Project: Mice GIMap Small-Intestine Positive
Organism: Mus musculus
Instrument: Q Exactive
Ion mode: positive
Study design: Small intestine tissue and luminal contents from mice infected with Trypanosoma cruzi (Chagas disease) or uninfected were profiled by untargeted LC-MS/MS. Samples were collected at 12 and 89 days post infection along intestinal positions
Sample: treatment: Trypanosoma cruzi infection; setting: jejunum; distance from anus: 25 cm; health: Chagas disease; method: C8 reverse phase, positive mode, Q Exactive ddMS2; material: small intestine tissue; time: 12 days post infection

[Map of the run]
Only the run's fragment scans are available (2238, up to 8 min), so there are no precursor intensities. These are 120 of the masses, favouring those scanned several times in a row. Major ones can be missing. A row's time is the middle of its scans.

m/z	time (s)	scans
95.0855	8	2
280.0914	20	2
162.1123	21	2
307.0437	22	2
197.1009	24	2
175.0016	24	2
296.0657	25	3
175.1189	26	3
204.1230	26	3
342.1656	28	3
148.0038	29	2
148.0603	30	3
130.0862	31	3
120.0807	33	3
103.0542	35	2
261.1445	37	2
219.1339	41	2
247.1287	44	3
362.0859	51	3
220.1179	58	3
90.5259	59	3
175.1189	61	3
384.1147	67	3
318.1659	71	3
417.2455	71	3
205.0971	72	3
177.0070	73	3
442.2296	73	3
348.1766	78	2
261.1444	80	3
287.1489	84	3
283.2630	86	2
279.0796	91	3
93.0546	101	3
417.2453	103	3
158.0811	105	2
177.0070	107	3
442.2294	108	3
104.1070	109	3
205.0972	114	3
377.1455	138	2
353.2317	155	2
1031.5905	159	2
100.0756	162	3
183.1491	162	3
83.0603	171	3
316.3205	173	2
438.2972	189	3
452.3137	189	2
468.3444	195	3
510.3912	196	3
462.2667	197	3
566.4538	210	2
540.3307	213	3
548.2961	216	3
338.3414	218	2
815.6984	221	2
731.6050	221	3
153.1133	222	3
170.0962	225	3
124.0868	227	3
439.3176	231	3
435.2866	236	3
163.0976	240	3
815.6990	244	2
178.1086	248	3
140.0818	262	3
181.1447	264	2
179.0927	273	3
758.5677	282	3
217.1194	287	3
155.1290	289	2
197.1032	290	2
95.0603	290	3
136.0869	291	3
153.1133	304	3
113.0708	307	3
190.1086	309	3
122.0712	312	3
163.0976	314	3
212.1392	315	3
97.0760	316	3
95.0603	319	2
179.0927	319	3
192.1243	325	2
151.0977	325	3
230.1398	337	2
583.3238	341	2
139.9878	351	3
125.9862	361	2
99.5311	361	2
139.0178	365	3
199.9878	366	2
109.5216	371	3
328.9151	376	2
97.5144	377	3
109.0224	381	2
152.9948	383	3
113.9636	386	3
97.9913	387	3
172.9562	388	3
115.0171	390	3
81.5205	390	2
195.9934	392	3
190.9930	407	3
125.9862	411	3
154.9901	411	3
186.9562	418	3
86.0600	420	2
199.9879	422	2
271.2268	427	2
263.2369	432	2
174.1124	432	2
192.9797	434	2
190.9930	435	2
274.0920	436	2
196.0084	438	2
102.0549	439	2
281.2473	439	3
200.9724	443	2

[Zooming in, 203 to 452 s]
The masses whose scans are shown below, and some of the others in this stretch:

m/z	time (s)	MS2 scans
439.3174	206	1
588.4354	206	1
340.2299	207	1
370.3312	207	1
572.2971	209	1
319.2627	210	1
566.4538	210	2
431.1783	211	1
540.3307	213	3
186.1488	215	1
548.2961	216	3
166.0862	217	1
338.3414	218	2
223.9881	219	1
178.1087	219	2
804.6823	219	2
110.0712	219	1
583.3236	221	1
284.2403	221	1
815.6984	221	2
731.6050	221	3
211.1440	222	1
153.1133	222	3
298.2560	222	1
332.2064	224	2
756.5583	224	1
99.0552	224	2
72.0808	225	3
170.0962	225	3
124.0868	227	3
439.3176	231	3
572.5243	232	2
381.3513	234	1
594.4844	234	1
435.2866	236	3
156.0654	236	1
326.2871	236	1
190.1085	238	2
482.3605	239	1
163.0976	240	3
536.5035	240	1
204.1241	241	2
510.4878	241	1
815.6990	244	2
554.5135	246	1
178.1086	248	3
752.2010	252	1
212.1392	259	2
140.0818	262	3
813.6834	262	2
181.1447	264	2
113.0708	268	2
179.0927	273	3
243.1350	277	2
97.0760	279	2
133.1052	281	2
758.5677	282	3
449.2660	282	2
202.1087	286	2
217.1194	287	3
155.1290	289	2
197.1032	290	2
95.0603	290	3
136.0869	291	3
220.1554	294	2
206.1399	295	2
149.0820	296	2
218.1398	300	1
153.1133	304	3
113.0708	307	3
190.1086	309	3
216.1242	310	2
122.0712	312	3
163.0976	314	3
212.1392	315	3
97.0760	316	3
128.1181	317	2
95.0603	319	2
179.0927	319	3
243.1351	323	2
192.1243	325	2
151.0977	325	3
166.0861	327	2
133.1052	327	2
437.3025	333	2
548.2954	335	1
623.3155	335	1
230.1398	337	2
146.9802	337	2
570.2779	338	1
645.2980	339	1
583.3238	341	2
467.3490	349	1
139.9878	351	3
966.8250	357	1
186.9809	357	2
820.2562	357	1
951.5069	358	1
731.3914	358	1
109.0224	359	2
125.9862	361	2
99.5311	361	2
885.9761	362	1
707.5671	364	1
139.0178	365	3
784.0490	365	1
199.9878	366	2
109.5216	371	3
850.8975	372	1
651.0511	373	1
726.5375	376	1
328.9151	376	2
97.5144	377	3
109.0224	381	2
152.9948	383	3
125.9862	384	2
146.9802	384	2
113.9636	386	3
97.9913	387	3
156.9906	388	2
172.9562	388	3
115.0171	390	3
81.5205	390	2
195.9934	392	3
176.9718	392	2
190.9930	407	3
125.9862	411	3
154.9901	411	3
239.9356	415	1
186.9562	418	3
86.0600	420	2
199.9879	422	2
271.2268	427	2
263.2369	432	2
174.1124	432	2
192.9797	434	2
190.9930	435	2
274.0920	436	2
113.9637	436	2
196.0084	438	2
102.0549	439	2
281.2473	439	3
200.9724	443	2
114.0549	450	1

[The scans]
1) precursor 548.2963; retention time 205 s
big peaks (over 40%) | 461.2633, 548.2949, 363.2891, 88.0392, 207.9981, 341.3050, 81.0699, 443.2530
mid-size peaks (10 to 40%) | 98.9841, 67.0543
Likely the lipid LPS 18:0 (C24H48NO9P, [M+Na]+). Confidence 0.89.
Fragment ions: 548.2949: precursor | 461.2633: C21H43NaO7P+ (C3H5NO2 lost) | 443.2530: C21H41NaO6P+ | 363.2891: C23H39O3+ | 341.3050: C21H41O3+ | 207.9981: C3H8NNaO6P+ | 88.0392: C3H6NO2+ | 81.0699: C6H9+ | 67.0543: C5H7+

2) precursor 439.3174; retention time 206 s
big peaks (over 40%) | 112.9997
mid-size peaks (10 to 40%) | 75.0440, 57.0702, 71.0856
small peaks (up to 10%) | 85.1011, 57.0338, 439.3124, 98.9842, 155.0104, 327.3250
Tentatively mLPA(O-18:0), CCCCCCCCCCCCCCCCCCOCC(O)COP(=O)(O)OC or a related isomer (C22H47O6P, [M+H]+). Confidence 0.70. Likely class: Glycerophospholipids.
Fragment ions: 112.9997: CH6O4P+ | 85.1011: C6H13+ | 75.0440: C3H7O2+ | 71.0856: C5H11+ | 57.0702: C4H9+ | 57.0338: C3H5O+

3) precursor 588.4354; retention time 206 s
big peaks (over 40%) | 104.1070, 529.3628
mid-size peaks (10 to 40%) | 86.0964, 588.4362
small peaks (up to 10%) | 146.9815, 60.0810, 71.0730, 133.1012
Likely the lipid LPC O-22:0 (C30H64NO6P, [M+Na]+). Confidence 0.81.
Fragment ions: 588.4362: precursor | 529.3628: C27H55NaO6P+ (C3H9N lost) | 146.9815: C2H5NaO4P+ | 104.1070: C5H14NO+ | 86.0964: C5H12N+ | 60.0810: C3H10N+

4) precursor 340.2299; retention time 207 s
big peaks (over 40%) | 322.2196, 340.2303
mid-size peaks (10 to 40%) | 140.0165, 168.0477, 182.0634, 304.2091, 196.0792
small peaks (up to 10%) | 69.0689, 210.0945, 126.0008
Ion C19H34NO2S+, likely [M+H]+ of C19H33NO2S; structure open. Confidence 0.98. Likely class: Azoles.
Fragment ions: 340.2303: precursor | 322.2196: C19H32NOS+ (H2O lost) | 304.2091: C19H30NS+ (2 H2O lost) | 210.0945: C11H16NOS+ | 196.0792: C10H14NOS+ | 182.0634: C9H12NOS+ | 168.0477: C8H10NOS+ | 140.0165: C6H6NOS+ | 126.0008: C5H4NOS+ | 69.0689: C5H9+

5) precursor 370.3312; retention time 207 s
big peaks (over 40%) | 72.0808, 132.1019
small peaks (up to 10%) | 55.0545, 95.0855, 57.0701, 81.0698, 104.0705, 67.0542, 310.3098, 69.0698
Tentatively 2-(heptadecanoylamino)pentanoic acid, CCCCCCCCCCCCCCCCC(=O)NC(CCC)C(=O)O or a related isomer (C22H43NO3, [M+H]+). Confidence 0.52. Likely class: Carboxylic acids and derivatives.
Chance of each structure for C22H43NO3 [M+H]+: 11% 2-(heptadecanoylamino)pentanoic acid, CCCCCCCCCCCCCCCCC(=O)NC(CCC)C(=O)O | 89% none of these
Fragment ions: 132.1019: C6H14NO2+ | 104.0705: C4H10NO2+ | 95.0855: C7H11+ | 81.0698: C6H9+ | 72.0808: C4H10N+ | 67.0542: C5H7+ | 57.0701: C4H9+ | 55.0545: C4H7+

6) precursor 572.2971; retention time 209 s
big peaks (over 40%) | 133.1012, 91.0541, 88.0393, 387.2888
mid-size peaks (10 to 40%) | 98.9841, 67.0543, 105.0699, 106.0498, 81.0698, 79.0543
Tentatively the lipid LPS 22:5 (C28H46NO9P, [M+H]+). Confidence 0.51.
Fragment ions: 387.2888: C25H39O3+ | 133.1012: C10H13+ | 106.0498: C3H8NO3+ | 105.0699: C8H9+ | 98.9841: H4O4P+ | 91.0541: C7H7+ | 88.0393: C3H6NO2+ | 81.0698: C6H9+ | 79.0543: C6H7+ | 67.0543: C5H7+

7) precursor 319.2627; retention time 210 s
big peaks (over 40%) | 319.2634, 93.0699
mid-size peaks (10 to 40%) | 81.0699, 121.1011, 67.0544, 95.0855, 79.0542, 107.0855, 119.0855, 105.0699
Tentatively the lipid FA 20:3;O methyl ester (C21H36O3, [M+H-H2O]+). Confidence 0.74.
Fragment ions: 319.2634: precursor | 121.1011: C9H13+ | 119.0855: C9H11+ | 107.0855: C8H11+ | 105.0699: C8H9+ | 95.0855: C7H11+ | 93.0699: C7H9+ | 81.0699: C6H9+ | 79.0542: C6H7+ | 67.0544: C5H7+

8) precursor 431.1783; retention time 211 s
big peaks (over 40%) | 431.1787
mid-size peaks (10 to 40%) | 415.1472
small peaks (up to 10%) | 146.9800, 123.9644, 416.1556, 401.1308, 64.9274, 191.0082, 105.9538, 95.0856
Tentatively CC(C)(C)c1ccc2oc(-c3ccc(-c4nc5cc(C(C)(C)C)ccc5o4)s3)nc2c1 (C26H26N2O2S, [M+H]+). Confidence 0.54. Likely class: Benzoxazoles. A better scan would help confirm this.
Chance of each structure for C26H26N2O2S [M+H]+: 54% CC(C)(C)c1ccc2oc(-c3ccc(-c4nc5cc(C(C)(C)C)ccc5o4)s3)nc2c1 | 4% CC1(C)CCN2CCC(C)(C)c3c2c1cc1cc(-c2nc4ccccc4s2)c(=O)oc31 | 42% none of these
Fragment ions: 431.1787: precursor | 416.1556: C25H24N2O2S+• | 415.1472: C25H23N2O2S+ (CH4 lost) | 401.1308: C24H21N2O2S+ (C2H6 lost)

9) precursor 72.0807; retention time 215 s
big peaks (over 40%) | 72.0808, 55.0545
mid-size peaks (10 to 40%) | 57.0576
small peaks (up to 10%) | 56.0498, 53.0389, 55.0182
Ion formula C4H10N+; adduct and structure open. Confidence 1.00.
Fragment ions: 72.0808: precursor | 56.0498: C3H6N+ (CH4 lost) | 55.0545: C4H7+ (NH3 lost)

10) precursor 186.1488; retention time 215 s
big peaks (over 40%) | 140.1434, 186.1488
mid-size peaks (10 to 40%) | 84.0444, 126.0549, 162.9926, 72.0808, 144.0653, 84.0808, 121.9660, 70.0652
Ion C10H20NO2+, likely [M+H]+ of C10H19NO2; structure open. Confidence 0.78.
Chance of each structure for C10H19NO2 [M+H]+: 6% 3-methyl-2-(pent-4-enylamino)butanoic acid, C=CCCCNC(C(=O)O)C(C)C | 5% 2-(cyclopentylamino)-3-methylbutanoic acid, CC(C)C(NC1CCCC1)C(=O)O | 4% 3-methyl-2-(3-methylbut-2-enylamino)butanoic acid, CC(C)=CCNC(C(=O)O)C(C)C | 85% none of these
Fragment ions: 186.1488: precursor | 140.1434: C9H18N+ (CH2O2 lost) | 84.0808: C5H10N+ | 84.0444: C4H6NO+ | 72.0808: C4H10N+ | 70.0652: C4H8N+

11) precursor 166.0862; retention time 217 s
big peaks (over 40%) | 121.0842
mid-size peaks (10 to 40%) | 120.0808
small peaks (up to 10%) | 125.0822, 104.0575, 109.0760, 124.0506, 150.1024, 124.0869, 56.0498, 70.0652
Ion formula C9H12NO2+; adduct and structure open. Some main peaks are unassigned, so the spectrum may be mixed.

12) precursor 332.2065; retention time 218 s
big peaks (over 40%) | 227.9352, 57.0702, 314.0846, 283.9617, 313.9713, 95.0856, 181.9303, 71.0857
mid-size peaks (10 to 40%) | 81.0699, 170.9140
Tentative composition C16H30NO6+. A better scan would help confirm this. Some main peaks are unassigned, so the spectrum may be mixed.

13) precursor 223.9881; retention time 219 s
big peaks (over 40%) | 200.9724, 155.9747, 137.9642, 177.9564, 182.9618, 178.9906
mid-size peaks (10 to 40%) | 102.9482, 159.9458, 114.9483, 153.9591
Likely inorganic or metal-containing ion. A better scan would help confirm this. Confidence 0.78.

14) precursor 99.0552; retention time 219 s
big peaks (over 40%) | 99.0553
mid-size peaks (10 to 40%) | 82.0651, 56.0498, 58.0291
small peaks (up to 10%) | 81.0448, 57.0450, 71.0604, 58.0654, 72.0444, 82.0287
Ion formula C4H7N2O+; adduct and structure open. Confidence 1.00.
Fragment ions: 99.0553: precursor | 82.0287: C4H4NO+ (NH3 lost) | 81.0448: C4H5N2+ (H2O lost) | 72.0444: C3H6NO+ (HCN lost) | 71.0604: C3H7N2+ (CO lost) | 58.0291: C2H4NO+ (C2H3N lost) | 57.0450: C2H5N2+ (C2H2O lost) | 56.0498: C3H6N+ (HNCO lost)

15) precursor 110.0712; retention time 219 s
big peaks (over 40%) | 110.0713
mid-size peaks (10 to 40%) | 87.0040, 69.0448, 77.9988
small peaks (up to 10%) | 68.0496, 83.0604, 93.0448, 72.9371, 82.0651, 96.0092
Ion formula C5H8N3+; adduct and structure open. Confidence 1.00.
Fragment ions: 110.0713: precursor | 93.0448: C5H5N2+ (NH3 lost) | 83.0604: C4H7N2+ (HCN lost) | 69.0448: C3H5N2+ (C2H3N lost) | 68.0496: C4H6N+ (CH2N2 lost)

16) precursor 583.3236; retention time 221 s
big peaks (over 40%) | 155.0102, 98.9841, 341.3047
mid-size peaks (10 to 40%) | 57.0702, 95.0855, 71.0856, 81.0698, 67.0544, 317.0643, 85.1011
Likely the lipid LPI 18:0 (C27H53O12P, [M+H-H2O]+). Confidence 0.85.
Fragment ions: 341.3047: C21H41O3+ | 155.0102: C3H8O5P+ | 98.9841: H4O4P+ | 95.0855: C7H11+ | 85.1011: C6H13+ | 81.0698: C6H9+ | 71.0856: C5H11+ | 67.0544: C5H7+ | 57.0702: C4H9+

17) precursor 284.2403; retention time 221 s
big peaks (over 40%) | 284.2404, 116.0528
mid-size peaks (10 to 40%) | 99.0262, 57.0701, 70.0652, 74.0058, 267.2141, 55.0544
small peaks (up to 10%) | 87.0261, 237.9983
Formula only (level 4): C17H33NS, [M+H]+.
Fragment ions: 284.2404: precursor | 267.2141: C17H31S+ (NH3 lost) | 116.0528: C5H10NS+ | 99.0262: C5H7S+ | 87.0261: C4H7S+ | 74.0058: C2H4NS+ | 70.0652: C4H8N+ | 57.0701: C4H9+ | 55.0544: C4H7+

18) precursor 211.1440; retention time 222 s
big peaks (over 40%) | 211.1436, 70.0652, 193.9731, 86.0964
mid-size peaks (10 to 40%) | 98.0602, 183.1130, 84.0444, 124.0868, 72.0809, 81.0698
[M+H]+ of C11H18N2O2; probably Cyclo(proline-leucine), CC(C)CC1NC(=O)C2CCCN2C1=O or a near isomer. Confidence 0.83. Likely class: Carboxylic acids and derivatives.
Chance of each structure for C11H18N2O2 [M+H]+: 34% Cyclo(proline-leucine), CC(C)CC1NC(=O)C2CCCN2C1=O | 66% none of these
Fragment ions: 211.1436: precursor | 183.1130: C9H15N2O2+ (C2H4 lost) | 98.0602: C5H8NO+ | 86.0964: C5H12N+ | 84.0444: C4H6NO+ | 81.0698: C6H9+ | 72.0809: C4H10N+ | 70.0652: C4H8N+

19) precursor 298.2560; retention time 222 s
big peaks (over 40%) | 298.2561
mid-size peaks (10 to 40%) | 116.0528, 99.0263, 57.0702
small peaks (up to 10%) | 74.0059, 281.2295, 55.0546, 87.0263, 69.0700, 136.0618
Mass differences fit NH3 to 281.2295. Formula candidates: C18H36NS+, score 0.87. If right, neutral C18H35NS, [M+H]+. Assuming C18H36NS+: assigned product ions: 281.2295 C18H33S+, 116.0528 C5H10NS+, 99.0263 C5H7S+, 87.0263 C4H7S+, 74.0059 C2H4NS+, 69.0700 C5H9+, 57.0702 C4H9+, 55.0546 C4H7+. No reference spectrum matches. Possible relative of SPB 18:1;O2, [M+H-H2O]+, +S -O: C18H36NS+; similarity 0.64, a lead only.

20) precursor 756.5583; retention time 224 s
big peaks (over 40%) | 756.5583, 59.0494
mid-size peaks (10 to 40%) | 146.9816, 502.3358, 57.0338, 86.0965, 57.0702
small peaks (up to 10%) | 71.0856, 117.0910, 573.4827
Tentatively the lipid HexCer 34:0;O4 (C40H79NO10, [M+Na]+). Another ion of the same compound would help confirm this. Confidence 0.68.
Fragment ions: 756.5583: precursor | 117.0910: C6H13O2+ | 86.0965: C5H12N+ | 71.0856: C5H11+ | 59.0494: C3H7O+ | 57.0702: C4H9+ | 57.0338: C3H5O+

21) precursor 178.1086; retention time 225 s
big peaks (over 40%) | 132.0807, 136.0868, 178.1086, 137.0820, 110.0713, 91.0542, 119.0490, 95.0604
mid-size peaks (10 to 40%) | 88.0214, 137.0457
Ion formula C8H12N5+; adduct and structure open. Confidence 1.00.
Fragment ions: 178.1086: precursor | 137.0820: C6H9N4+ (C2H3N lost) | 136.0868: C7H10N3+ (CH2N2 lost) | 110.0713: C5H8N3+ (C3H4N2 lost) | 95.0604: C5H7N2+ (C3H5N3 lost)

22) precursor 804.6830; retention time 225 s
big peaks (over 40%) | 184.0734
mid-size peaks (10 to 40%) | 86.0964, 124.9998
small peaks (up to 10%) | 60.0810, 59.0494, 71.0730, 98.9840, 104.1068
Lipid: PC O-38:0 (C46H94NO7P, [M+H]+).
Fragment ions: 184.0734: C5H15NO4P+ | 124.9998: C2H6O4P+ | 86.0964: C5H12N+ | 60.0810: C3H10N+ | 59.0494: C3H7O+

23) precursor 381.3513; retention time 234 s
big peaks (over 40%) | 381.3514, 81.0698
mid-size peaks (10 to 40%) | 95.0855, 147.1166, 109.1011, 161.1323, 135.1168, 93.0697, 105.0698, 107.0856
Ion formula C28H45+; adduct and structure open. Confidence 0.99. Likely class: Steroids and steroid derivatives.
Fragment ions: 381.3514: precursor | 161.1323: C12H17+ | 147.1166: C11H15+ | 135.1168: C10H15+ | 109.1011: C8H13+ | 107.0856: C8H11+ | 105.0698: C8H9+ | 95.0855: C7H11+ | 93.0697: C7H9+ | 81.0698: C6H9+

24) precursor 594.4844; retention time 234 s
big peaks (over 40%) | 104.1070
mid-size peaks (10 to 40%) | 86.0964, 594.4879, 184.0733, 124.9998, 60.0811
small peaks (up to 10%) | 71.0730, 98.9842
Ion formula C32H69NO6P+; adduct and structure open. Confidence 1.00.
Fragment ions: 594.4879: precursor | 184.0733: C5H15NO4P+ | 124.9998: C2H6O4P+ | 104.1070: C5H14NO+ | 86.0964: C5H12N+ | 60.0811: C3H10N+

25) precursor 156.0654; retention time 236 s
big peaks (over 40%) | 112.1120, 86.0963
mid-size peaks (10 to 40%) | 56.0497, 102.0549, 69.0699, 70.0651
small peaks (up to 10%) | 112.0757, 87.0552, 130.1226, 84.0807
Ion C7H10NO3+, likely [M+H]+ of C7H9NO3; structure open. Some main peaks are unassigned, so the spectrum may be mixed.

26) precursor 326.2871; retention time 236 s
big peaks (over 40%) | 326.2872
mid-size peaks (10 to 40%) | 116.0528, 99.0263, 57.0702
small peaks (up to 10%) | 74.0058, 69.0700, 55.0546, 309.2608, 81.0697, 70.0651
Level 4: C20H39NS | [M+H]+.
Fragment ions: 326.2872: precursor | 309.2608: C20H37S+ (NH3 lost) | 116.0528: C5H10NS+ | 99.0263: C5H7S+ | 81.0697: C6H9+ | 74.0058: C2H4NS+ | 70.0651: C4H8N+ | 69.0700: C5H9+ | 57.0702: C4H9+ | 55.0546: C4H7+

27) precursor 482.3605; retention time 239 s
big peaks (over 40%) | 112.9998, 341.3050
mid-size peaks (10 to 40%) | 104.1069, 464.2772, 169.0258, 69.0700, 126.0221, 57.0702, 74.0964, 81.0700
Tentative composition C24H53NO6P+. A better scan would help confirm this. Confidence 0.57.
Fragment ions: 341.3050: C21H41O3+ | 169.0258: C4H10O5P+ | 112.9998: CH6O4P+ | 104.1069: C5H14NO+ | 81.0700: C6H9+ | 74.0964: C4H12N+ | 69.0700: C5H9+ | 57.0702: C4H9+

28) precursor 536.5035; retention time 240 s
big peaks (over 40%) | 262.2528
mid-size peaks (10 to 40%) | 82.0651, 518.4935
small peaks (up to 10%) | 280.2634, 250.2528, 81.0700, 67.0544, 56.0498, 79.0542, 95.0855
Ion formula C34H66NO3+; adduct and structure open. Confidence 1.00. Likely class: Sphingolipids.
Fragment ions: 518.4935: C34H64NO2+ (H2O lost) | 280.2634: C18H34NO+ | 262.2528: C18H32N+ | 250.2528: C17H32N+ | 95.0855: C7H11+ | 82.0651: C5H8N+ | 81.0700: C6H9+ | 79.0542: C6H7+ | 67.0544: C5H7+ | 56.0498: C3H6N+

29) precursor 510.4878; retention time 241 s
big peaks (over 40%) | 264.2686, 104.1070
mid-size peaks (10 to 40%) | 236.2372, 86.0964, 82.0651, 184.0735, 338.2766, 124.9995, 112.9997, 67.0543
Level 3: Cer 18:1;O2/14:0 | C32H63NO3 | [M+H]+.
Fragment ions: 264.2686: C18H34N+ | 236.2372: C16H30N+ | 82.0651: C5H8N+ | 67.0543: C5H7+

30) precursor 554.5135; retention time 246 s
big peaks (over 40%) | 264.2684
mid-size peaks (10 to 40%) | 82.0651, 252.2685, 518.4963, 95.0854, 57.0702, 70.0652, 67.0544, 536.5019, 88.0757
Ion C34H68NO4+, likely [M+H]+ of C34H67NO4; structure open. Confidence 0.97. Likely class: Sphingolipids.
Fragment ions: 536.5019: C34H66NO3+ (H2O lost) | 264.2684: C18H34N+ | 252.2685: C17H34N+ | 95.0854: C7H11+ | 88.0757: C4H10NO+ | 82.0651: C5H8N+ | 70.0652: C4H8N+ | 67.0544: C5H7+ | 57.0702: C4H9+

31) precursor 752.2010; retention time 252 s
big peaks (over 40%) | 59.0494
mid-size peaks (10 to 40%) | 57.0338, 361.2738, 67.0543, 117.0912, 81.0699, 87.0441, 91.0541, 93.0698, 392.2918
By mass alone: 117.0912 C6H13O2+, 93.0698 C7H9+, 91.0541 C7H7+, 87.0441 C4H7O2+, 81.0699 C6H9+, 67.0543 C5H7+, 59.0494 C3H7O+, 57.0338 C3H5O+. Formula candidates: C26H43NO22P+, score 0.18. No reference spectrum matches.

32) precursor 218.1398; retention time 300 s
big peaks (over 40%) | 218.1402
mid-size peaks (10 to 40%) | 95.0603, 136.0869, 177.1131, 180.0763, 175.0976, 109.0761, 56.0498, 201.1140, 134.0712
Ion formula C11H16N5+; adduct and structure open. Confidence 0.95.
Fragment ions: 218.1402: precursor | 201.1140: C11H13N4+ (NH3 lost) | 175.0976: C9H11N4+ (C2H5N lost) | 136.0869: C7H10N3+ (C4H6N2 lost) | 134.0712: C7H8N3+ (C4H8N2 lost) | 109.0761: C6H9N2+ | 95.0603: C5H7N2+ | 56.0498: C3H6N+

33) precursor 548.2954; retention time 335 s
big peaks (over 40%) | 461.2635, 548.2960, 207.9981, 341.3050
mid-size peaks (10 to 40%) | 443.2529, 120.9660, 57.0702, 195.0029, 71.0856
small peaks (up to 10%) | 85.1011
[M+Na]+ of LPS 18:0, C24H48NO9P. Confidence 0.92.
Fragment ions: 548.2960: precursor | 461.2635: C21H43NaO7P+ (C3H5NO2 lost) | 443.2529: C21H41NaO6P+ | 341.3050: C21H41O3+ | 207.9981: C3H8NNaO6P+ | 195.0029: C3H9NaO6P+ | 85.1011: C6H13+ | 71.0856: C5H11+ | 57.0702: C4H9+

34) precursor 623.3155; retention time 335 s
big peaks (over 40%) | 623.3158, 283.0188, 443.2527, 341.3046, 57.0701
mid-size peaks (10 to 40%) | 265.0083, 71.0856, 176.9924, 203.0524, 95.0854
Likely the lipid LPI 18:0 (C27H53O12P, [M+Na]+). Confidence 0.77.
Fragment ions: 623.3158: precursor | 443.2527: C21H41NaO6P+ | 341.3046: C21H41O3+ | 283.0188: C6H13NaO9P+ | 265.0083: C6H11NaO8P+ | 203.0524: C6H12NaO6+ | 176.9924: C3H7NaO5P+ | 95.0854: C7H11+ | 71.0856: C5H11+ | 57.0701: C4H9+

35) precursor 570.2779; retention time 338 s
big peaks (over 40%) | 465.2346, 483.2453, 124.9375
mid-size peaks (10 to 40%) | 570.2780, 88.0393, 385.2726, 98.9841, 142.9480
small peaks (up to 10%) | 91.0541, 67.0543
Appears at about the same time as scan 33, and the two masses fit one molecule, C24H48NO9P, as [M+Na]+ there and [M+2Na-H]+ here. Going by this scan only: By mass alone: 91.0541 C7H7+, 88.0393 C3H6NO2+, 67.0543 C5H7+. Formula: undetermined. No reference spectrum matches.

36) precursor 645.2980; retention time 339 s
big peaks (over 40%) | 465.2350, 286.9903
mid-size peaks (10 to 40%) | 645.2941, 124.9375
Appears at about the same time as scan 34, and together they fit one molecule, C27H53O12P, as [M+Na]+ there and [M+2Na-H]+ here. Without that clue: Mass differences fit C6H12O6 to 465.2350. Formula candidates: C28H55O10P2S+, score 0.20. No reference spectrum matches.

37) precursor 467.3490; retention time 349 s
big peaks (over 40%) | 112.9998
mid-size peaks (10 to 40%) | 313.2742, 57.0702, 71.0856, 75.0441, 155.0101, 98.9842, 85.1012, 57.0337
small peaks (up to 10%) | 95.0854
Ion C24H52O6P+, likely [M+H]+ of C24H51O6P; structure open. Confidence 0.90.
Chance of each structure for C24H51O6P [M+H]+: 16% CCCCCCCCCCCCCCCCCCCCOCC(O)COP(=O)(O)OC (in silico) | 6% COP(=O)(O)OCC(O)COCCC(C)CCCC(C)CCCC(C)CCCC(C)C (in silico) | 78% none of these
Fragment ions: 313.2742: C19H37O3+ | 155.0101: C3H8O5P+ | 112.9998: CH6O4P+ | 98.9842: H4O4P+ | 95.0854: C7H11+ | 85.1012: C6H13+ | 75.0441: C3H7O2+ | 71.0856: C5H11+ | 57.0702: C4H9+ | 57.0337: C3H5O+

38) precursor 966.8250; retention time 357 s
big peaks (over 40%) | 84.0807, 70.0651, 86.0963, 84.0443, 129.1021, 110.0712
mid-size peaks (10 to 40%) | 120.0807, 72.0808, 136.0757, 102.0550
By mass alone: 136.0757 C8H10NO+, 129.1021 C6H13N2O+, 120.0807 C8H10N+, 110.0712 C5H8N3+, 102.0550 C4H8NO2+, 86.0963 C5H12N+, 84.0807 C5H10N+, 84.0443 C4H6NO+, 72.0808 C4H10N+, 70.0651 C4H8N+. Formula: undetermined. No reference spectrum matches.

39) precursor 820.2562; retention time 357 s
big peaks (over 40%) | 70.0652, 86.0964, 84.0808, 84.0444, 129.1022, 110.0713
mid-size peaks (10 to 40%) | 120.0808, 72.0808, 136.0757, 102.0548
By mass alone: 136.0757 C8H10NO+, 129.1022 C6H13N2O+, 120.0808 C8H10N+, 110.0713 C5H8N3+, 102.0548 C4H8NO2+, 86.0964 C5H12N+, 84.0808 C5H10N+, 84.0444 C4H6NO+, 72.0808 C4H10N+, 70.0652 C4H8N+. Formula: undetermined. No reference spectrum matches.

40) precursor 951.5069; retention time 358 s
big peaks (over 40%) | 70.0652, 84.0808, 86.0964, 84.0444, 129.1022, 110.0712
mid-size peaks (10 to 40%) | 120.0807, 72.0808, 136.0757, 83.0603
By mass alone: 136.0757 C8H10NO+, 129.1022 C6H13N2O+, 120.0807 C8H10N+, 110.0712 C5H8N3+, 86.0964 C5H12N+, 84.0808 C5H10N+, 84.0444 C4H6NO+, 83.0603 C4H7N2+, 72.0808 C4H10N+, 70.0652 C4H8N+. Formula: undetermined. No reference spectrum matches.

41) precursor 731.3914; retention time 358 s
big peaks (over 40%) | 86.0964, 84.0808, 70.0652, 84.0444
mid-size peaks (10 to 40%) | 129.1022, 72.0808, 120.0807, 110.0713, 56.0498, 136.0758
By mass alone: 136.0758 C8H10NO+, 129.1022 C6H13N2O+, 120.0807 C8H10N+, 110.0713 C5H8N3+, 86.0964 C5H12N+, 84.0808 C5H10N+, 84.0444 C4H6NO+, 72.0808 C4H10N+, 70.0652 C4H8N+, 56.0498 C3H6N+. Formula: undetermined. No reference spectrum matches.

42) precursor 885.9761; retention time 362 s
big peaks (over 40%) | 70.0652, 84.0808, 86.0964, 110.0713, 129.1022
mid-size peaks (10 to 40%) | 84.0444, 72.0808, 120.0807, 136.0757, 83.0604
By mass alone: 136.0757 C8H10NO+, 129.1022 C6H13N2O+, 120.0807 C8H10N+, 110.0713 C5H8N3+, 86.0964 C5H12N+, 84.0808 C5H10N+, 84.0444 C4H6NO+, 83.0604 C4H7N2+, 72.0808 C4H10N+, 70.0652 C4H8N+. Formula: undetermined. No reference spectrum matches.

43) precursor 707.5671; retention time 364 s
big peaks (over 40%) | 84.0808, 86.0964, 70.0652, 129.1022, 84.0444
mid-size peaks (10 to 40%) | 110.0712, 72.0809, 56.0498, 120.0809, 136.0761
By mass alone: 136.0761 C8H10NO+, 129.1022 C6H13N2O+, 120.0809 C8H10N+, 110.0712 C5H8N3+, 86.0964 C5H12N+, 84.0808 C5H10N+, 84.0444 C4H6NO+, 72.0809 C4H10N+, 70.0652 C4H8N+, 56.0498 C3H6N+. Formula candidates: C40H75N4O6+, score 0.10. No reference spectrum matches.

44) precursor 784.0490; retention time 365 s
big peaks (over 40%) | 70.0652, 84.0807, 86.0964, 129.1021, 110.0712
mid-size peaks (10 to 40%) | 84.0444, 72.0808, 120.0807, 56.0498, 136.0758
By mass alone: 136.0758 C8H10NO+, 129.1021 C6H13N2O+, 120.0807 C8H10N+, 110.0712 C5H8N3+, 86.0964 C5H12N+, 84.0807 C5H10N+, 84.0444 C4H6NO+, 72.0808 C4H10N+, 70.0652 C4H8N+, 56.0498 C3H6N+. Formula: undetermined. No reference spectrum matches.

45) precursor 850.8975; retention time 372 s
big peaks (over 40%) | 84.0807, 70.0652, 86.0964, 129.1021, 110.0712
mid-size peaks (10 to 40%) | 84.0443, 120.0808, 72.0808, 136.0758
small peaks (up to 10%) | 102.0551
By mass alone: 136.0758 C8H10NO+, 129.1021 C6H13N2O+, 120.0808 C8H10N+, 110.0712 C5H8N3+, 102.0551 C4H8NO2+, 86.0964 C5H12N+, 84.0807 C5H10N+, 84.0443 C4H6NO+, 72.0808 C4H10N+, 70.0652 C4H8N+. Formula: undetermined. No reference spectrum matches.

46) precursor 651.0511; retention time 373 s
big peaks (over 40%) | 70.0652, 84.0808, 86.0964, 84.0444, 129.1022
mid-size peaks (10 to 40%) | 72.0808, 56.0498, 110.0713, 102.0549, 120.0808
By mass alone: 129.1022 C6H13N2O+, 120.0808 C8H10N+, 110.0713 C5H8N3+, 102.0549 C4H8NO2+, 86.0964 C5H12N+, 84.0808 C5H10N+, 84.0444 C4H6NO+, 72.0808 C4H10N+, 70.0652 C4H8N+, 56.0498 C3H6N+. Formula: undetermined. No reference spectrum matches.

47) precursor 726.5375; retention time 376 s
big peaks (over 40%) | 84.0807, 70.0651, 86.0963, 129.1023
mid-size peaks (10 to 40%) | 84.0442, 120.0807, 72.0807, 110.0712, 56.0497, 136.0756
By mass alone: 136.0756 C8H10NO+, 129.1023 C6H13N2O+, 120.0807 C8H10N+, 110.0712 C5H8N3+, 86.0963 C5H12N+, 84.0807 C5H10N+, 84.0442 C4H6NO+, 72.0807 C4H10N+, 70.0651 C4H8N+, 56.0497 C3H6N+. Formula candidates: C38H72N5O8+, score 0.31. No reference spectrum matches.

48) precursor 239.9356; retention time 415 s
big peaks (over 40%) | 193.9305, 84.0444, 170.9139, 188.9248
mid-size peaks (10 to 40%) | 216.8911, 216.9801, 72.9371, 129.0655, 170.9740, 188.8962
Likely inorganic or metal-containing ion. Confidence 0.80.

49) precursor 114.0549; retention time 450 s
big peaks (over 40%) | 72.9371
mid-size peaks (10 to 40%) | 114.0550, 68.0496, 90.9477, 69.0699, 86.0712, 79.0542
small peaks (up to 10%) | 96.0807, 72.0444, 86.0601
Ion C5H8NO2+, likely [M+H]+ of C5H7NO2; structure open.

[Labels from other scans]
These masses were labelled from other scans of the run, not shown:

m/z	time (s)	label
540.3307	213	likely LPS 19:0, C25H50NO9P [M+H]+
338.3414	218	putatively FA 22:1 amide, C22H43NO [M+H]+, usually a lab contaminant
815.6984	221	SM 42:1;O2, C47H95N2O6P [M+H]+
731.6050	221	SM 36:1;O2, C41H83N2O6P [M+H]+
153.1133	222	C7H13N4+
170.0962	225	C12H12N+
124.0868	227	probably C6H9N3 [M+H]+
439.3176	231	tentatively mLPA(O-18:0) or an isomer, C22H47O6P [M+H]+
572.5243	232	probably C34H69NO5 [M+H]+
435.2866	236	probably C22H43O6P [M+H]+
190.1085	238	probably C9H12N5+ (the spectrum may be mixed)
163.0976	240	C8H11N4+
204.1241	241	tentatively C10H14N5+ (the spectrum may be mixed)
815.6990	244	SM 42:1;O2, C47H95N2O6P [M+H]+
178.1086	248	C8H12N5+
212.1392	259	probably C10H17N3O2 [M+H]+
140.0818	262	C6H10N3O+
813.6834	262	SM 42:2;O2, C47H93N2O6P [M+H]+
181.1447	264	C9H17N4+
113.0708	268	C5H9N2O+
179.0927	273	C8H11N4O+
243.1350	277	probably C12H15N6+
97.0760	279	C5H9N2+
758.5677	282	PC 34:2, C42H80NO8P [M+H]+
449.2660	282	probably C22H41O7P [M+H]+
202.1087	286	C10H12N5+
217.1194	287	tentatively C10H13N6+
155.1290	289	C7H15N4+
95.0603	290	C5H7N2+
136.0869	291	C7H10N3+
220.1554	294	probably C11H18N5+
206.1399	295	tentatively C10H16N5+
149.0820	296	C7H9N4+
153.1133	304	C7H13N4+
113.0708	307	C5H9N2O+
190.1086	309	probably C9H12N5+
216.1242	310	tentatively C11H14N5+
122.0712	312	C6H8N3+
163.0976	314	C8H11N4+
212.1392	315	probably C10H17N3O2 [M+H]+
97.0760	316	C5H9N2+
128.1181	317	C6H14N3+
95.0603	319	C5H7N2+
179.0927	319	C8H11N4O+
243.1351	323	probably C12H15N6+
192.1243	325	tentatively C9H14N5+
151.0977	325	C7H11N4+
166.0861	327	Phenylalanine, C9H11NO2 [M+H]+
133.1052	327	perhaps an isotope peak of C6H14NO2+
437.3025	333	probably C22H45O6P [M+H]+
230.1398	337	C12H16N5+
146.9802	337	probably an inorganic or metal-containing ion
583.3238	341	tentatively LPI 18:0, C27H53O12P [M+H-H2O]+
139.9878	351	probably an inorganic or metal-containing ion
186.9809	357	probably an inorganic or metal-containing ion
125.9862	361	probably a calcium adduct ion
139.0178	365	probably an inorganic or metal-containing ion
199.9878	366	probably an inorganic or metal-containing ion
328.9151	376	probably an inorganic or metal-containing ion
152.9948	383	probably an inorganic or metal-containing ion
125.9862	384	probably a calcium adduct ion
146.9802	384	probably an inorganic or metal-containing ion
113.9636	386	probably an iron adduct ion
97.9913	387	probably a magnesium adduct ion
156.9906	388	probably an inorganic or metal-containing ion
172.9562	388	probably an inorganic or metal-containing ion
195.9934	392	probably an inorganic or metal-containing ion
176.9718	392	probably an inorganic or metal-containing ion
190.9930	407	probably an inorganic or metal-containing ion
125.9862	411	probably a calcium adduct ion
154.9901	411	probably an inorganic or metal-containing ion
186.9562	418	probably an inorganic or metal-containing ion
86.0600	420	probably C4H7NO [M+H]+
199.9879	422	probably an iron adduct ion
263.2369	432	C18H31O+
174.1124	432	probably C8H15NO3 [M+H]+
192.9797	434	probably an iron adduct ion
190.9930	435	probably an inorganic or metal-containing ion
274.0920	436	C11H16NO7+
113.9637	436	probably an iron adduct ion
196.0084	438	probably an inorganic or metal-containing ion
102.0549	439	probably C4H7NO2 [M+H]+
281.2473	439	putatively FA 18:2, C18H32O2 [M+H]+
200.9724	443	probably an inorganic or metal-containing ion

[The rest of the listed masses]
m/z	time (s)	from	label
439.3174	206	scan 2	tentatively mLPA(O-18:0) or an isomer, C22H47O6P [M+H]+
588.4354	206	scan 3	likely LPC O-22:0, C30H64NO6P [M+Na]+
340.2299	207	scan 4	probably C19H33NO2S [M+H]+
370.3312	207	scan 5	tentatively 2-(heptadecanoylamino)pentanoic acid or an isomer, C22H43NO3 [M+H]+
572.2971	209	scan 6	tentatively LPS 22:5, C28H46NO9P [M+H]+
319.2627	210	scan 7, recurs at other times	tentatively FA 20:3;O methyl ester, C21H36O3 [M+H-H2O]+ (perhaps background, or a peak's tail)
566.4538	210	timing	probably [M+H]+ of the molecule that gives 588.4354 (likely LPC O-22:0)
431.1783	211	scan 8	tentatively CC(C)(C)c1ccc2oc(-c3ccc(-c4nc5cc(C(C)(C)C)ccc5o4)s3)nc2c1, C26H26N2O2S [M+H]+, usually a lab contaminant
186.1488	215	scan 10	probably C10H19NO2 [M+H]+
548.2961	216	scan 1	likely LPS 18:0, C24H48NO9P [M+Na]+
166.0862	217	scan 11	probably C9H12NO2+ (the spectrum may be mixed)
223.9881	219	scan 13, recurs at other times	probably an inorganic or metal-containing ion (perhaps background, or a peak's tail)
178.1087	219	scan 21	C8H12N5+
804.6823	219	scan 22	PC O-38:0, C46H94NO7P [M+H]+
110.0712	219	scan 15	C5H8N3+
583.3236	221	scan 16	likely LPI 18:0, C27H53O12P [M+H-H2O]+
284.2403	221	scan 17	probably C17H33NS [M+H]+
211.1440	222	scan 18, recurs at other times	likely Cyclo(proline-leucine) or an isomer, C11H18N2O2 [M+H]+ (perhaps background, or a peak's tail)
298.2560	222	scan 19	unlabelled
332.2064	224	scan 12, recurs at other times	tentatively C16H30NO6+ (the spectrum may be mixed) (perhaps background, or a peak's tail)
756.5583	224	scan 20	tentatively HexCer 34:0;O4, C40H79NO10 [M+Na]+
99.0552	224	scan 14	C4H7N2O+
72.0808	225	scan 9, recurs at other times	C4H10N+ (perhaps background, or a peak's tail)
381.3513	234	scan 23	C28H45+
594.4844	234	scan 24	C32H69NO6P+
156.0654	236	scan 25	probably C7H9NO3 [M+H]+ (the spectrum may be mixed)
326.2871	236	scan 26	probably C20H39NS [M+H]+
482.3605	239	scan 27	tentatively C24H53NO6P+
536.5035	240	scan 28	C34H66NO3+
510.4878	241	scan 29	Cer 18:1;O2/14:0, C32H63NO3 [M+H]+
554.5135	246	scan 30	probably C34H67NO4 [M+H]+
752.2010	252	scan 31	unlabelled
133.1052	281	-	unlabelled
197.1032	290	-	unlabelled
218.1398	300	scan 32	C11H16N5+
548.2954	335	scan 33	LPS 18:0, C24H48NO9P [M+Na]+
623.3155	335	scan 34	likely LPI 18:0, C27H53O12P [M+Na]+
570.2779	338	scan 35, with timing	probably [M+2Na-H]+ of the molecule that gives 548.2954 (LPS 18:0)
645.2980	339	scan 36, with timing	probably [M+2Na-H]+ of the molecule that gives 623.3155 (likely LPI 18:0)
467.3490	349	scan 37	probably C24H51O6P [M+H]+
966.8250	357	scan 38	unlabelled
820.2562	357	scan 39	unlabelled
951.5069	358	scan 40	unlabelled
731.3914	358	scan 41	unlabelled
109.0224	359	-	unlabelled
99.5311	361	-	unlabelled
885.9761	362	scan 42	unlabelled
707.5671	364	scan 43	unlabelled
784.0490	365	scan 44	unlabelled
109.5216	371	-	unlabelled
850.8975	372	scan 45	unlabelled
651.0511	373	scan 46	unlabelled
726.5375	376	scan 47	unlabelled
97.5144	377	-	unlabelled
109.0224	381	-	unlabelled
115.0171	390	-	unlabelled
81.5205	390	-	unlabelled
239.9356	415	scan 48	probably an inorganic or metal-containing ion
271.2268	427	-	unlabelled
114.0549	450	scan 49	probably C5H7NO2 [M+H]+

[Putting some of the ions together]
- At 206 s, 2 masses probably come from one molecule, likely LPC O-22:0 (C30H64NO6P): 588.4354 [M+Na]+ and 566.4538 [M+H]+.
- At 335 s, 2 masses probably come from one molecule, LPS 18:0 (C24H48NO9P): 548.2954 [M+Na]+ and 570.2779 [M+2Na-H]+.
- At 335 s, 2 masses probably come from one molecule, likely LPI 18:0 (C27H53O12P): 623.3155 [M+Na]+ and 645.2980 [M+2Na-H]+.